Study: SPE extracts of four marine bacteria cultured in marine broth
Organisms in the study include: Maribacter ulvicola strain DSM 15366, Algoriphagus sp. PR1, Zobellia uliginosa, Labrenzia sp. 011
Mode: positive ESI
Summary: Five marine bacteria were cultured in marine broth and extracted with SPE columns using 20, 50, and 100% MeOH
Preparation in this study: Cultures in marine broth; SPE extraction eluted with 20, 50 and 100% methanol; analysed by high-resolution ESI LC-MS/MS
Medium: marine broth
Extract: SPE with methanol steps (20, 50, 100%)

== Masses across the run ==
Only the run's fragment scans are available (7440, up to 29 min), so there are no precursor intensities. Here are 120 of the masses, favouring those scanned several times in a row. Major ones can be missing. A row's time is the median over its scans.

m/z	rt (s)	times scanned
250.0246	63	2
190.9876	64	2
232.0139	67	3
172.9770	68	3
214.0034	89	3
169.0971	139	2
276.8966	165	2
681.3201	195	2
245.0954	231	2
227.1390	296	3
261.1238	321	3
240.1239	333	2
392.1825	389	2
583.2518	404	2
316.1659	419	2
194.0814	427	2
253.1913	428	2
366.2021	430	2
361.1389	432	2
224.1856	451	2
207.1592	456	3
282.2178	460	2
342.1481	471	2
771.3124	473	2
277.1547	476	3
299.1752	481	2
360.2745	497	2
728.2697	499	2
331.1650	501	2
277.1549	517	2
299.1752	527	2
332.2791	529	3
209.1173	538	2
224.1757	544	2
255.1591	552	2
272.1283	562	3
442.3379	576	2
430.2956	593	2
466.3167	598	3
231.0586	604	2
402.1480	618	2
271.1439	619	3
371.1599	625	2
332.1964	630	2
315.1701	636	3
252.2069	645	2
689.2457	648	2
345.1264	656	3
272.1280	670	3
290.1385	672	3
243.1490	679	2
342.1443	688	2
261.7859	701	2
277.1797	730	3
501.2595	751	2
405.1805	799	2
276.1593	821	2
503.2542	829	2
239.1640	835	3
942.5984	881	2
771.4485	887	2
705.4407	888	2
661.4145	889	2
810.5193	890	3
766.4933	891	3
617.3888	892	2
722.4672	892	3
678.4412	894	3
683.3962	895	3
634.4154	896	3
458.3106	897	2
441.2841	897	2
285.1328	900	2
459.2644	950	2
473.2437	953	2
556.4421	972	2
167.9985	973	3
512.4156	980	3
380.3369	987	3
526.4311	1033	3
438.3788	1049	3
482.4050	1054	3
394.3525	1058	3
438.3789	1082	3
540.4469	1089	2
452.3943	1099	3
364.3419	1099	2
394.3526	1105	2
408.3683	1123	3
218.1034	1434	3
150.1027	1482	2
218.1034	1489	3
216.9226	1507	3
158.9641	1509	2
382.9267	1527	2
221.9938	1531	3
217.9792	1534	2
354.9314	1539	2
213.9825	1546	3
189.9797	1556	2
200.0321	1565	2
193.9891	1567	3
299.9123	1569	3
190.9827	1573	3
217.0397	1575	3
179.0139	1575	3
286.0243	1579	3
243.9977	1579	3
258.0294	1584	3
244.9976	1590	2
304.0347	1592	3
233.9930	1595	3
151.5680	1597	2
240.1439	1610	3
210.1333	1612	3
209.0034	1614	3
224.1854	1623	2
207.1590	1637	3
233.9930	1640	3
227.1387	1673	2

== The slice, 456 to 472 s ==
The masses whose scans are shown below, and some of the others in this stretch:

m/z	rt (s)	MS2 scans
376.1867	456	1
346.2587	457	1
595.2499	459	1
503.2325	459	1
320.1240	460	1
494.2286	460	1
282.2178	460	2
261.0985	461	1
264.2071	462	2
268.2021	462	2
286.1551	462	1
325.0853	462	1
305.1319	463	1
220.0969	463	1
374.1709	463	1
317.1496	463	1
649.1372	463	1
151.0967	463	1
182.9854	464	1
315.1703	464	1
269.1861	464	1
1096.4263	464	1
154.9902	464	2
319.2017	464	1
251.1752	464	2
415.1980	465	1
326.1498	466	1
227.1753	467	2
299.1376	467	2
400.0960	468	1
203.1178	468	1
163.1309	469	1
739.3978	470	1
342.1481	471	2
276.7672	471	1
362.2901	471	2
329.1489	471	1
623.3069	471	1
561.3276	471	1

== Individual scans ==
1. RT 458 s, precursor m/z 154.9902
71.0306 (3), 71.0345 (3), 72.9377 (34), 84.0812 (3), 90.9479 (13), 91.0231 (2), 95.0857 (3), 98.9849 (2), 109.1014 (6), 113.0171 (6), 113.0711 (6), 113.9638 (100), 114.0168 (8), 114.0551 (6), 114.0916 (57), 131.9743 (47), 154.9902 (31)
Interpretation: Reads as iron adduct ion (FeC4H7N2O+). (p = 0.96)

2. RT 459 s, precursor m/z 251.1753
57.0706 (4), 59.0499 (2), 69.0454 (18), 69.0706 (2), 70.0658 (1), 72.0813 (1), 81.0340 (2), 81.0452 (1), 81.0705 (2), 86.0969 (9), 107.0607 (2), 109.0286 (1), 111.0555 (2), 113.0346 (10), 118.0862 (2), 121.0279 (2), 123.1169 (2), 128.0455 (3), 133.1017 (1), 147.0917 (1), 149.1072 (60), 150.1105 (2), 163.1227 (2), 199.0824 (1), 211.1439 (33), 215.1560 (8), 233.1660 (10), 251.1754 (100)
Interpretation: Likely formula C14H22N2O2 ([M+H]+, ion C14H23N2O2+). (p = 0.74).
Fragment ions:
  m/z 57.0706 C4H9+
  m/z 69.0454 C3H5N2+
  m/z 86.0969 C5H12N+
  m/z 113.0346 C4H5N2O2+
  m/z 123.1169 C9H15+
  m/z 149.1072 C9H13N2+
  m/z 211.1439 C11H19N2O2+ loss of C3H4
  m/z 233.1660 C14H21N2O+ loss of H2O
  m/z 251.1754 C14H23N2O2+ precursor

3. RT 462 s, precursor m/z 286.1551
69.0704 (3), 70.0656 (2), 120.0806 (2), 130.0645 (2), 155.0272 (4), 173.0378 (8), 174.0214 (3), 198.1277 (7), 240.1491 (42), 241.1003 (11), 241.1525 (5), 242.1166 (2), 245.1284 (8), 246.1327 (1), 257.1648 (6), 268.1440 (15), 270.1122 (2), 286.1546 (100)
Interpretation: Likely formula C16H19N3O2 ([M+H]+, ion C16H20N3O2+). (p = 0.92).
Fragment ions:
  m/z 69.0704 C5H9+
  m/z 70.0656 C4H8N+
  m/z 120.0806 C8H10N+
  m/z 198.1277 C14H16N+ loss of C2H4N2O2
  m/z 240.1491 C15H18N3+ loss of CH2O2
  m/z 242.1166 C15H16NO2+ loss of CH4N2
  m/z 245.1284 C14H17N2O2+ loss of C2H3N
  m/z 268.1440 C16H18N3O+ loss of H2O
  m/z 286.1546 C16H20N3O2+ precursor

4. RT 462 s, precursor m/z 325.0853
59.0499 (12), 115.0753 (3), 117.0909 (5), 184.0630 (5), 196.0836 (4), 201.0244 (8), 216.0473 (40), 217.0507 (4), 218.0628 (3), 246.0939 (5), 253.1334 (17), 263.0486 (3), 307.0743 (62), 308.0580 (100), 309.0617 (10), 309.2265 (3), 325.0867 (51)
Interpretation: Ion formula probably C14H17N2O5S+. (p = 0.58).
Fragment ions:
  m/z 59.0499 C3H7O+
  m/z 117.0909 C6H13O2+
  m/z 216.0473 C12H10NOS+
  m/z 307.0743 C14H15N2O4S+ loss of H2O
  m/z 308.0580 C14H14NO5S+ loss of NH3
  m/z 325.0867 C14H17N2O5S+ precursor

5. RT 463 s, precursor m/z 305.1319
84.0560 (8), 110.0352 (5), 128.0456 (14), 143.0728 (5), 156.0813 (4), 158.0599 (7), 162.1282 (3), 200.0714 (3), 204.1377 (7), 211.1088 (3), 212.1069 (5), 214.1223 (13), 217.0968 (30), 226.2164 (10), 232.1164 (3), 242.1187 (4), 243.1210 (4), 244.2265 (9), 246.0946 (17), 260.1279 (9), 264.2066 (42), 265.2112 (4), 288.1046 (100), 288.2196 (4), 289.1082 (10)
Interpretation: Ion formula probably C16H21N2O2S+. (p = 0.74).
Fragment ions:
  m/z 156.0813 C11H10N+
  m/z 158.0599 C10H8NO+
  m/z 204.1377 C13H18NO+
  m/z 212.1069 C14H14NO+ loss of C2H7NOS
  m/z 214.1223 C14H16NO+ loss of C2H5NOS
  m/z 217.0968 C12H13N2O2+ loss of C4H8S
  m/z 242.1187 C15H16NO2+ loss of CH5NS
  m/z 246.0946 C14H16NOS+ loss of C2H5NO
  m/z 288.1046 C16H18NO2S+ loss of NH3

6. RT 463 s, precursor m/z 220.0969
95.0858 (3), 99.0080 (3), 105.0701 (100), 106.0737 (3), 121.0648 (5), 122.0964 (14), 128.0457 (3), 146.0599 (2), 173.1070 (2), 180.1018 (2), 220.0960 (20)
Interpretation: Ion formula C12H14NO3+; adduct and structure open. (p = 1.00). Class: Benzene and substituted derivatives.
Fragment ions:
  m/z 105.0701 C8H9+
  m/z 121.0648 C8H9O+ loss of C4H5NO2
  m/z 122.0964 C8H12N+ loss of C4H2O3
  m/z 220.0960 C12H14NO3+ precursor

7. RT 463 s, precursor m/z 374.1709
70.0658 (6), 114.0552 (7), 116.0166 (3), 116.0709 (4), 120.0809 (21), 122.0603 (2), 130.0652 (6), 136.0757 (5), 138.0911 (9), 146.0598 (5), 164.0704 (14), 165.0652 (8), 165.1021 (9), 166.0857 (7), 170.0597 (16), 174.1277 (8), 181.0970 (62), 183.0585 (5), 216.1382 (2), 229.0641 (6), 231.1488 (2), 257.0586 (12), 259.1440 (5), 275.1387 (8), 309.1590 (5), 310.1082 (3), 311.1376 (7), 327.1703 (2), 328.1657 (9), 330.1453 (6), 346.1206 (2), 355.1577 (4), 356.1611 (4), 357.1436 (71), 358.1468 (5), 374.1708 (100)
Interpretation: Ion formula C19H24N3O5+; adduct and structure open. (p = 0.98).
Fragment ions:
  m/z 70.0658 C4H8N+
  m/z 114.0552 C5H8NO2+
  m/z 116.0709 C5H10NO2+
  m/z 120.0809 C8H10N+
  m/z 130.0652 C9H8N+
  m/z 136.0757 C8H10NO+
  m/z 138.0911 C8H12NO+
  m/z 146.0598 C9H8NO+
  m/z 164.0704 C9H10NO2+
  m/z 165.0652 C8H9N2O2+
  m/z 165.1021 C9H13N2O+
  m/z 166.0857 C9H12NO2+
  m/z 170.0597 C11H8NO+
  m/z 174.1277 C12H16N+
  m/z 181.0970 C9H13N2O2+
  m/z 229.0641 C17H9O+
  m/z 259.1440 C15H19N2O2+
  m/z 275.1387 C15H19N2O3+ loss of C4H5NO2
  m/z 310.1082 C18H16NO4+
  m/z 311.1376 C18H19N2O3+ loss of CH5NO2
  m/z 328.1657 C18H22N3O3+ loss of CH2O2
  m/z 330.1453 C17H20N3O4+ loss of C2H4O
  m/z 356.1611 C19H22N3O4+ loss of H2O
  m/z 357.1436 C19H21N2O5+ loss of NH3
  m/z 374.1708 C19H24N3O5+ precursor

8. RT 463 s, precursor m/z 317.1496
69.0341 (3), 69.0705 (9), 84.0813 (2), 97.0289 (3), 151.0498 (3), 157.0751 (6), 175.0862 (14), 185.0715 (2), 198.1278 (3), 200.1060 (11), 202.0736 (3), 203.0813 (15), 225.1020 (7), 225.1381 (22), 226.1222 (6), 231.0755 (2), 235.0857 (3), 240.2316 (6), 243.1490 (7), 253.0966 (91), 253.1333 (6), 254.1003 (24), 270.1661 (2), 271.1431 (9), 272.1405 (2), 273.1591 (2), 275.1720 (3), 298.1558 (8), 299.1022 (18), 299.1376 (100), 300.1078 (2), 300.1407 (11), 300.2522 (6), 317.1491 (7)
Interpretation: Likely formula C17H20N2O4 ([M+H]+, ion C17H21N2O4+). (p = 0.84).
Fragment ions:
  m/z 69.0705 C5H9+
  m/z 157.0751 C10H9N2+
  m/z 175.0862 C10H11N2O+
  m/z 200.1060 C13H14NO+
  m/z 203.0813 C11H11N2O2+
  m/z 225.1020 C14H13N2O+ loss of C3H8O3
  m/z 225.1381 C15H17N2+ loss of C2H4O4
  m/z 226.1222 C15H16NO+ loss of C2H5NO3
  m/z 243.1490 C15H19N2O+ loss of C2H2O3
  m/z 253.0966 C15H13N2O2+
  m/z 253.1333 C16H17N2O+ loss of CH2O2 + H2O
  m/z 271.1431 C16H19N2O2+ loss of CH2O2
  m/z 299.1376 C17H19N2O3+ loss of H2O
  m/z 317.1491 C17H21N2O4+ precursor

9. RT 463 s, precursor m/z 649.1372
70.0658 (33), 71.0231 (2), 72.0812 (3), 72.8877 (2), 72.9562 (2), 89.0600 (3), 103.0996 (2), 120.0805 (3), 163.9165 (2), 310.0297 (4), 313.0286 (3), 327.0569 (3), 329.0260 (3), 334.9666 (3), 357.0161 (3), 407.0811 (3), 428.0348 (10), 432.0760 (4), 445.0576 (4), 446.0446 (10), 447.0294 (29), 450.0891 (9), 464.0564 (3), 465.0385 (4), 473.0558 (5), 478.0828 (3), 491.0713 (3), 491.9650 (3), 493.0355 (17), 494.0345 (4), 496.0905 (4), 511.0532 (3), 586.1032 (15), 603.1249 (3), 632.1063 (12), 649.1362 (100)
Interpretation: By mass alone: 120.0805 C8H10N+, 89.0600 C4H9O2+, 72.0812 C4H10N+, 71.0231 C2H3N2O+, 70.0658 C4H8N+. No confident formula. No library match.

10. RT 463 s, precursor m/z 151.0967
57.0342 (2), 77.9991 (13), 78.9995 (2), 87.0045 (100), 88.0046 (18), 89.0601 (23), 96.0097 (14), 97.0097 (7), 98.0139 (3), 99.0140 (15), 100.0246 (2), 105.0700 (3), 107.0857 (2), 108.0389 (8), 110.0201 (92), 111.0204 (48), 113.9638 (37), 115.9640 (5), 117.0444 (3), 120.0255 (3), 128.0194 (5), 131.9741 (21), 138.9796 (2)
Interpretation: Ion formula probably C6H15O4+. Some main peaks are unassigned, so the spectrum may be mixed.

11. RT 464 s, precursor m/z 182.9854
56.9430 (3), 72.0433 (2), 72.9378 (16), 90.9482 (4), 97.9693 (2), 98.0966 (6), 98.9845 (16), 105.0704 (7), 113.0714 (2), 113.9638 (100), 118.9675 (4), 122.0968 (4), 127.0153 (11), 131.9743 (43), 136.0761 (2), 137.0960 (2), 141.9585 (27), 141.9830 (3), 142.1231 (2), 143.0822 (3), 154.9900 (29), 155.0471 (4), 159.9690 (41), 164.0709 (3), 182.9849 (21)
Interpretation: Reads as inorganic or metal-containing ion. (p = 0.80)

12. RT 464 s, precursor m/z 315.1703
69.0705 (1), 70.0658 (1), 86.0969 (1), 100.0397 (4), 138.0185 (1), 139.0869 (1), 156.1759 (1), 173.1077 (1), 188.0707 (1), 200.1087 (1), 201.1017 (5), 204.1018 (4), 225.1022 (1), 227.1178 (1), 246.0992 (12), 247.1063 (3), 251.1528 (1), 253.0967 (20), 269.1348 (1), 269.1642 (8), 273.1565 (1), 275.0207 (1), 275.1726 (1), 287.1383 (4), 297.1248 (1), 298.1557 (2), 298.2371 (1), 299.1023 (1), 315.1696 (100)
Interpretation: Likely formula C18H22N2O3 ([M+H]+, ion C18H23N2O3+). (p = 0.86).
Fragment ions:
  m/z 100.0397 C4H6NO2+
  m/z 138.0185 C6H4NO3+
  m/z 201.1017 C12H13N2O+
  m/z 204.1018 C12H14NO2+
  m/z 225.1022 C14H13N2O+ loss of C4H10O2
  m/z 227.1178 C14H15N2O+ loss of C4H8O2
  m/z 246.0992 C13H14N2O3+•
  m/z 247.1063 C13H15N2O3+ loss of C5H8
  m/z 253.0967 C15H13N2O2+
  m/z 269.1642 C17H21N2O+ loss of CH2O2
  m/z 287.1383 C16H19N2O3+ loss of C2H4
  m/z 315.1696 C18H23N2O3+ precursor

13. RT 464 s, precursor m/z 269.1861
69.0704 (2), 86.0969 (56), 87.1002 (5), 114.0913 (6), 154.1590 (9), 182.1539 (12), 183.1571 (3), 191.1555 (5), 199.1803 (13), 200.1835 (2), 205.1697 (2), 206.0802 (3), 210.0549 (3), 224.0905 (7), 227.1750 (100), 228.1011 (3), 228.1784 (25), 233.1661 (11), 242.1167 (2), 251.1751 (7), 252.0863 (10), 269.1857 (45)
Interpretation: Likely formula C14H24N2O3 ([M+H]+, ion C14H25N2O3+). (p = 0.83).
Fragment ions:
  m/z 86.0969 C5H12N+
  m/z 114.0913 C6H12NO+
  m/z 154.1590 C10H20N+
  m/z 182.1539 C11H20NO+ loss of C3H5NO2
  m/z 199.1803 C11H23N2O+ loss of C3H2O2
  m/z 227.1750 C12H23N2O2+ loss of C2H2O
  m/z 233.1661 C14H21N2O+ loss of 2 H2O
  m/z 251.1751 C14H23N2O2+ loss of H2O
  m/z 269.1857 C14H25N2O3+ precursor

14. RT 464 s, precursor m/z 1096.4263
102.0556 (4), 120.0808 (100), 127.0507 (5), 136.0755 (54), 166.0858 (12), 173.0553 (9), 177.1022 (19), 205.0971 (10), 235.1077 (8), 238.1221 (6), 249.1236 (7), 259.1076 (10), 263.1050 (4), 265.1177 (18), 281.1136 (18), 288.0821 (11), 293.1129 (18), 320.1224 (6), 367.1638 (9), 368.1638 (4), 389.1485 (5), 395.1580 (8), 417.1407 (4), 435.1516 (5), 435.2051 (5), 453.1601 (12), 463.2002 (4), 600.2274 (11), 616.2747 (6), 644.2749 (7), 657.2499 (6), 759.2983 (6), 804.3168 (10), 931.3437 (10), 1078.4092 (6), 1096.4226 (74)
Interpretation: By mass alone: 173.0553 C6H9N2O4+, 120.0808 C8H10N+. No confident formula. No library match.

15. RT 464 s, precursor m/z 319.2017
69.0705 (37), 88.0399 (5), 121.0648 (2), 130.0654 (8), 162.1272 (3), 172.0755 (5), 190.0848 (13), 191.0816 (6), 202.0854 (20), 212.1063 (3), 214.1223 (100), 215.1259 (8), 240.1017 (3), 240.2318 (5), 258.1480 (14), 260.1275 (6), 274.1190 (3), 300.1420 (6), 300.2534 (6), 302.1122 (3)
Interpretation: Likely formula C18H26N2O3 ([M+H]+, ion C18H27N2O3+). (p = 0.82).
Fragment ions:
  m/z 69.0705 C5H9+
  m/z 88.0399 C3H6NO2+
  m/z 130.0654 C9H8N+
  m/z 172.0755 C11H10NO+
  m/z 191.0816 C10H11N2O2+
  m/z 202.0854 C12H12NO2+
  m/z 214.1223 C14H16NO+
  m/z 258.1480 C16H20NO2+ loss of C2H7NO
  m/z 260.1275 C15H18NO3+ loss of C3H9N

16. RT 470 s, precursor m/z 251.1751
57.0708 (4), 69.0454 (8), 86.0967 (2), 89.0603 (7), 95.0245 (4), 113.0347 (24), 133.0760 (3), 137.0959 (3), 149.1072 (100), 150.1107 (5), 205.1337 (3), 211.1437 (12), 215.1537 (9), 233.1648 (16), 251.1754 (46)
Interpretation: Likely formula C14H22N2O2 ([M+H]+, ion C14H23N2O2+). (p = 0.74).
Fragment ions:
  m/z 69.0454 C3H5N2+
  m/z 113.0347 C4H5N2O2+
  m/z 149.1072 C9H13N2+
  m/z 211.1437 C11H19N2O2+ loss of C3H4
  m/z 215.1537 C14H19N2+ loss of 2 H2O
  m/z 233.1648 C14H21N2O+ loss of H2O
  m/z 251.1754 C14H23N2O2+ precursor

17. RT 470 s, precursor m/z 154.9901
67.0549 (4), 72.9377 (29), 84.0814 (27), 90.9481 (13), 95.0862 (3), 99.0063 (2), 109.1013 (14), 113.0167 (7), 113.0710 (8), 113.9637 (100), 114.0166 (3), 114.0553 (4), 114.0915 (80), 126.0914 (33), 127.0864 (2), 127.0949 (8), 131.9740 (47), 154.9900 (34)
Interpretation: Reads as iron adduct ion (FeC4H7N2O+). (p = 0.96)

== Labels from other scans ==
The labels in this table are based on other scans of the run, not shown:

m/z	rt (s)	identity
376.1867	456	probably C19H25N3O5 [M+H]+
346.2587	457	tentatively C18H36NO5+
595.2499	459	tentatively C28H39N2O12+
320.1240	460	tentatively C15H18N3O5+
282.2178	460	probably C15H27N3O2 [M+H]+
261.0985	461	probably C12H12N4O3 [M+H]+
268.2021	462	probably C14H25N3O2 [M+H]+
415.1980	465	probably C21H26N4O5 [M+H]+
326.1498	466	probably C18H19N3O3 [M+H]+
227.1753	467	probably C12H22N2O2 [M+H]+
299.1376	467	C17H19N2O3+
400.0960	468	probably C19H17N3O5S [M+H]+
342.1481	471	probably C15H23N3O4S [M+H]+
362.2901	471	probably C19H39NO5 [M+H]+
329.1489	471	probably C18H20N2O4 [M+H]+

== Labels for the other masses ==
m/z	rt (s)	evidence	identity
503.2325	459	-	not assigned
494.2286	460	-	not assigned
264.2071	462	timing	probably [M+H-H2O]+ of the molecule that gives 282.2178 (C15H27N3O2)
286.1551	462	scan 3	probably C16H19N3O2 [M+H]+
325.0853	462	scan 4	tentatively C14H17N2O5S+
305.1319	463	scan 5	tentatively C16H21N2O2S+
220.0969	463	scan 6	C12H14NO3+
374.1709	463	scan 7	C19H24N3O5+
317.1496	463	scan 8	probably C17H20N2O4 [M+H]+
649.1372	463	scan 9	not assigned
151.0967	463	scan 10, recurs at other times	tentatively C6H15O4+ (the spectrum may be mixed) (perhaps background, or a peak's tail)
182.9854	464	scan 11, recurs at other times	probably an inorganic or metal-containing ion (perhaps background, or a peak's tail)
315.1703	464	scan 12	probably C18H22N2O3 [M+H]+
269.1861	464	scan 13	probably C14H24N2O3 [M+H]+
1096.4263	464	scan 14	not assigned
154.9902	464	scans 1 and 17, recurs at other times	probably an iron adduct ion (perhaps background, or a peak's tail)
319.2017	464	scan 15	probably C18H26N2O3 [M+H]+
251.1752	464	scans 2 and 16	probably C14H22N2O2 [M+H]+
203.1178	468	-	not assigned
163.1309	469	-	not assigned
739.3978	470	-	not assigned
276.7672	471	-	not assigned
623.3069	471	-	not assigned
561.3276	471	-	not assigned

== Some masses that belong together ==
- At 460 s, 2 masses probably come from one molecule, C15H27N3O2: 282.2178 [M+H]+ and 264.2071 [M+H-H2O]+.